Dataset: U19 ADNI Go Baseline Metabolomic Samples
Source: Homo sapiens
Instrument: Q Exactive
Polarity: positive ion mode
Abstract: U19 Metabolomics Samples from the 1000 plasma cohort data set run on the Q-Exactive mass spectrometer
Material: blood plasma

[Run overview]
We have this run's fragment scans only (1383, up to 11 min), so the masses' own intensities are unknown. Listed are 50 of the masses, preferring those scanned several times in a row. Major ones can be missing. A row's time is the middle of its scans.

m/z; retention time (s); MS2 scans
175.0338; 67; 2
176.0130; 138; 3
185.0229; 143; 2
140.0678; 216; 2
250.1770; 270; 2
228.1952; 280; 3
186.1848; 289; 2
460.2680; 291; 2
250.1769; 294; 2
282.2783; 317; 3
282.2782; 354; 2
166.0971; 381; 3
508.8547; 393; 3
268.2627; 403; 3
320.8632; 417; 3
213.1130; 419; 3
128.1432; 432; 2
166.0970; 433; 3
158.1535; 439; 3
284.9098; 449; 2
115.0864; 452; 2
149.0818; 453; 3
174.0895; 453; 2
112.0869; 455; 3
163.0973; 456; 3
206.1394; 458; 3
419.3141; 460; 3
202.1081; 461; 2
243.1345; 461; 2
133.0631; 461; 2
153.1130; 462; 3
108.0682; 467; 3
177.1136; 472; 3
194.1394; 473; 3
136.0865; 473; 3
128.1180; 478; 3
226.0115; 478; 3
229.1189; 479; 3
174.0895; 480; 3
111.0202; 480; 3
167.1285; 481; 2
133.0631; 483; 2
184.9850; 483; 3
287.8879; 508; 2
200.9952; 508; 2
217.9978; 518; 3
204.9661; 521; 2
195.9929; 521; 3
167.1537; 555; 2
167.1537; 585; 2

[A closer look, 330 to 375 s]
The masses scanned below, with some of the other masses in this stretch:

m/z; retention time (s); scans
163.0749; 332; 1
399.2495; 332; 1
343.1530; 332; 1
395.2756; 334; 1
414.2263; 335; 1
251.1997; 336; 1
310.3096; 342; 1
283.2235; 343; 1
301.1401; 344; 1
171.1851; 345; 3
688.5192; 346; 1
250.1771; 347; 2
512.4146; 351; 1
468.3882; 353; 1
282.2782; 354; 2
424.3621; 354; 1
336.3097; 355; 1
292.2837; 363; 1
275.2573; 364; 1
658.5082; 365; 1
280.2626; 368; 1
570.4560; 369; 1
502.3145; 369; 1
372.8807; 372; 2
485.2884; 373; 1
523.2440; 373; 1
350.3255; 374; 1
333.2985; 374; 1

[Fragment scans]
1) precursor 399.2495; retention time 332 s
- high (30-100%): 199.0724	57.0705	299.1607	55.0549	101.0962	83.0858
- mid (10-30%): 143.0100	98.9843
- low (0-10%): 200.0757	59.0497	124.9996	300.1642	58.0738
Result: Tri(butoxyethyl)phosphate, CCCCOCCOP(=O)(OCCOCCCC)OCCOCCCC; C18H39O7P, [M+H]+. No standard was run. Likely class: Organic phosphoric acids and derivatives.
Structure candidates for C18H39O7P [M+H]+, most likely first:
- 0.97 Tri(butoxyethyl)phosphate, CCCCOCCOP(=O)(OCCOCCCC)OCCOCCCC
- 0.03 other
Fragment ions:
- 299.1607: C12H28O6P+ (*OP(=O)(OCCOCCCC)OCCOCCCC)
- 199.0724: C6H16O5P+
- 143.0100: C2H8O5P+
- 124.9996: C2H6O4P+
- 101.0962: C6H13O+ (*CCOCCCC)
- 98.9843: H4O4P+
- 83.0858: C6H11+
- 59.0497: C3H7O+
- 57.0705: C4H9+ (*CCCC)
- 55.0549: C4H7+

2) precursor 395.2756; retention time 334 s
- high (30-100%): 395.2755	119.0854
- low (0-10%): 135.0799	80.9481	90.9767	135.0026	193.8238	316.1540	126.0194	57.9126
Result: C21H40NaO5+; most likely C21H40O5 as [M+Na]+. No structure assigned. This ion alone may not settle the call.
Fragment ions:
- 395.2755: precursor
- 135.0799: C9H11O+
- 119.0854: C9H11+

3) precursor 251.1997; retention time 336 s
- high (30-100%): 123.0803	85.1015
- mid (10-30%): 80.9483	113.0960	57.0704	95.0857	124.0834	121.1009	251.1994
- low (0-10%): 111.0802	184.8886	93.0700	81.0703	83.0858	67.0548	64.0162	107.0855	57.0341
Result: Ion formula C16H27O2+; adduct and structure open.
Fragment ions:
- 251.1994: precursor
- 123.0803: C8H11O+ (loss of C8H16O)
- 121.1009: C9H13+ (loss of C7H14O2)
- 113.0960: C7H13O+ (loss of C9H14O)
- 111.0802: C7H11O+ (loss of C9H16O)
- 107.0855: C8H11+ (loss of C8H16O2)
- 95.0857: C7H11+ (loss of C9H16O2)
- 93.0700: C7H9+ (loss of C9H18O2)
- 85.1015: C6H13+ (loss of C10H14O2)
- 83.0858: C6H11+ (loss of C10H16O2)
- 81.0703: C6H9+ (loss of C10H18O2)
- 67.0548: C5H7+ (loss of C11H20O2)
- 57.0704: C4H9+ (loss of C12H18O2)
- 57.0341: C3H5O+ (loss of C13H22O)

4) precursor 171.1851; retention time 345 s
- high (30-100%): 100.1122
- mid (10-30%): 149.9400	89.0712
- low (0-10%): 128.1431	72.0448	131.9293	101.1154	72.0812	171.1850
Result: C10H23N2+; most likely C10H22N2 as [M+H]+. No structure assigned.
Fragment ions:
- 171.1850: precursor
- 128.1431: C8H18N+ (loss of C2H5N)
- 100.1122: C6H14N+ (loss of C4H9N)
- 72.0812: C4H10N+ (loss of C6H13N)

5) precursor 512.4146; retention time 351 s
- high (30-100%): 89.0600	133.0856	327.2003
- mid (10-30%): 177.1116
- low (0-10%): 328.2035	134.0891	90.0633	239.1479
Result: C26H58NO8+; most likely C26H54O8 as [M+NH4]+. No structure assigned. Likely class: Organooxygen compounds.
Fragment ions:
- 327.2003: C14H31O8+ (loss of C12H27N)
- 239.1479: C10H23O6+
- 177.1116: C8H17O4+
- 133.0856: C6H13O3+
- 89.0600: C4H9O2+

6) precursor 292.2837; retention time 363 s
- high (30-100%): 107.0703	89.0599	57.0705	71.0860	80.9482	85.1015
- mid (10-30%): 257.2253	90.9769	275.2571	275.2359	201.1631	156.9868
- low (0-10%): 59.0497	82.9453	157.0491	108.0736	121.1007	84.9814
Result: Tentatively 2-(2-dodecoxyethoxy)ethanol, CCCCCCCCCCCCOCCOCCO or a related isomer (C16H34O3, [M+NH4]+). Likely class: Organooxygen compounds.
Fragment ions:
- 275.2571: C16H35O3+ (loss of NH3)
- 121.1007: C9H13+
- 107.0703: C4H11O3+ (loss of C12H27N)
- 85.1015: C6H13+
- 71.0860: C5H11+
- 59.0497: C3H7O+
- 57.0705: C4H9+

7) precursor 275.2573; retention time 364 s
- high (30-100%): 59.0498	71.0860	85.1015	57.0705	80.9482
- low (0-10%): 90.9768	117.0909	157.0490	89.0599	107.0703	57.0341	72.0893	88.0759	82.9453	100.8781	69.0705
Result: Appears at about the same time as scan 6, and together they fit one molecule, C16H34O3, as [M+NH4]+ there and [M+H]+ here. The ion is then C16H35O3+.
Structure candidates for C16H34O3 [M+H]+, most likely first:
- 0.36 1-(1-decoxypropan-2-yloxy)propan-2-ol, CCCCCCCCCCOCC(C)OCC(C)O
- 0.08 2-(2-dodecoxyethoxy)ethanol, CCCCCCCCCCCCOCCOCCO
- 0.04 2-(2-decoxypropoxy)propan-1-ol, CCCCCCCCCCOC(C)COC(C)CO
- 0.52 other
Fragment ions:
- 117.0909: C6H13O2+ (loss of C10H22O)
- 107.0703: C4H11O3+ (loss of C12H24)
- 85.1015: C6H13+ (loss of C10H22O3)
- 71.0860: C5H11+
- 69.0705: C5H9+
- 59.0498: C3H7O+
- 57.0705: C4H9+
- 57.0341: C3H5O+

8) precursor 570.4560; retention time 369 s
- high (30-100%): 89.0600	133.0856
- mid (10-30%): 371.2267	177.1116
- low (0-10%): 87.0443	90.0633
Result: C29H64NO9+; most likely C29H60O9 as [M+NH4]+. No structure assigned. Likely class: Organooxygen compounds.
Structure candidates for C29H60O9 [M+NH4]+, most likely first:
- 0.26 CCCCCCCCCCCC(C)OCCOCCOCCOCCOCCOCCOCCOCCO
- 0.14 CCCCCCCCCCCCCOCCOCCOCCOCCOCCOCCOCCOCCO
- 0.04 CCCCCCCCCCC(CC)OCCOCCOCCOCCOCCOCCOCCOCCO (in silico)
- 0.03 CCCCCCC(CCCCCC)OCCOCCOCCOCCOCCOCCOCCOCCO (in silico)
- 0.53 other
Fragment ions:
- 371.2267: C16H35O9+ (loss of C13H29N)
- 177.1116: C8H17O4+
- 133.0856: C6H13O3+
- 89.0600: C4H9O2+
- 87.0443: C4H7O2+

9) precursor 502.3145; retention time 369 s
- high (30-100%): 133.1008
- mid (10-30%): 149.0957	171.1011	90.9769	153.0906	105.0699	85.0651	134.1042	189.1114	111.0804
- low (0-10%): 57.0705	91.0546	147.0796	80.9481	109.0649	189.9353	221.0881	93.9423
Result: [M+NH4]+ of C29H40O6; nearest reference CCCc1ccc(C2OC(C(O)CO)C3OC(c4ccc(CCC)cc4)OC(CCC)C3O2)cc1, or a close isomer.
Fragment ions:
- 189.1114: C9H17O4+
- 171.1011: C9H15O3+
- 153.0906: C9H13O2+
- 149.0957: C10H13O+
- 147.0796: C10H11O+
- 133.1008: C10H13+
- 109.0649: C7H9O+
- 105.0699: C8H9+
- 91.0546: C7H7+
- 85.0651: C5H9O+

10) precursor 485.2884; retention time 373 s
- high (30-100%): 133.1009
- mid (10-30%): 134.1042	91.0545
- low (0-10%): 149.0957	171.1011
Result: Appears at about the same time as scan 9, and together they fit one molecule, C29H40O6, as [M+NH4]+ there and [M+H]+ here. C29H40O6, [M+H]+: CCCc1ccc(C2OC(C(O)CO)C3OC(c4ccc(CCC)cc4)OC(CCC)C3O2)cc1 or an isomer (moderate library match). Class: Benzenoids > Benzene and substituted derivatives.
Fragment ions:
- 149.0957: C10H13O+
- 133.1009: C10H13+
- 91.0545: C7H7+

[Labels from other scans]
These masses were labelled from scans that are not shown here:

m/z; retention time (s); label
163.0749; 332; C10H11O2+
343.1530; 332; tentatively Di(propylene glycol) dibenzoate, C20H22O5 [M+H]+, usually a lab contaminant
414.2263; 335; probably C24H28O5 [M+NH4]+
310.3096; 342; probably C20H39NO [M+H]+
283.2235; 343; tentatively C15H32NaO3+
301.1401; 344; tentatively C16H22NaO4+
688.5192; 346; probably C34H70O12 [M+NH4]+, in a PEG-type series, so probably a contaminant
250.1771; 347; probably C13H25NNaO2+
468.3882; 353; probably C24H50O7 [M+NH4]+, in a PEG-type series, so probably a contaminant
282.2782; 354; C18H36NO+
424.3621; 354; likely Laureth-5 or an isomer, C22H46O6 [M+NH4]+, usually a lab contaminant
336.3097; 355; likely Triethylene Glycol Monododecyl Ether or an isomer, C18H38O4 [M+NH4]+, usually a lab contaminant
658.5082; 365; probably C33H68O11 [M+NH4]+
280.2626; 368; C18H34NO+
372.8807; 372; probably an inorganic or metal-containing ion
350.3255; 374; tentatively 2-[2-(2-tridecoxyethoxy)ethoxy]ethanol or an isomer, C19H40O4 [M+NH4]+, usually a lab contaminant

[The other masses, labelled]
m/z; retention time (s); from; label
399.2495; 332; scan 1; Tri(butoxyethyl)phosphate, C18H39O7P [M+H]+, usually a lab contaminant
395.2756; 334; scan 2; probably C21H40O5 [M+Na]+
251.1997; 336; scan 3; C16H27O2+
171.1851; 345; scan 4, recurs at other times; probably C10H22N2 [M+H]+ (perhaps background, or a peak's tail)
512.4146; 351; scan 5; probably C26H54O8 [M+NH4]+, in a PEG-type series, so probably a contaminant
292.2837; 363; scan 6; tentatively 2-(2-dodecoxyethoxy)ethanol or an isomer, C16H34O3 [M+NH4]+, usually a lab contaminant
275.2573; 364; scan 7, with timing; probably [M+H]+ of the molecule that gives 292.2837 (tentatively 2-(2-dodecoxyethoxy)ethanol or an isomer), usually a lab contaminant
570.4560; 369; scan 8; probably C29H60O9 [M+NH4]+, in a PEG-type series, so probably a contaminant
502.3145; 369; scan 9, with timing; probably [M+NH4]+ of the molecule that gives 485.2884 (C29H40O6)
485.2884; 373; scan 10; tentatively CCCc1ccc(C2OC(C(O)CO)C3OC(c4ccc(CCC)cc4)OC(CCC)C3O2)cc1 or an isomer, C29H40O6 [M+H]+
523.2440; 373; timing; probably [M+K]+ of the molecule that gives 485.2884 (C29H40O6)
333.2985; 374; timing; probably [M+H]+ of the molecule that gives 350.3255 (tentatively 2-[2-(2-tridecoxyethoxy)ethoxy]ethanol or an isomer), usually a lab contaminant

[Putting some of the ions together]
- At 363 s, 2 masses probably come from one molecule, tentatively 2-(2-dodecoxyethoxy)ethanol or an isomer (C16H34O3), usually a lab contaminant: 292.2837 [M+NH4]+ and 275.2573 [M+H]+.
- At 373 s, 3 masses probably come from one molecule, tentatively CCCc1ccc(C2OC(C(O)CO)C3OC(c4ccc(CCC)cc4)OC(CCC)C3O2)cc1 or an isomer (C29H40O6): 485.2884 [M+H]+, 502.3145 [M+NH4]+ and 523.2440 [M+K]+.
- At 374 s, 2 masses probably come from one molecule, tentatively 2-[2-(2-tridecoxyethoxy)ethoxy]ethanol or an isomer (C19H40O4), usually a lab contaminant: 350.3255 [M+NH4]+ and 333.2985 [M+H]+.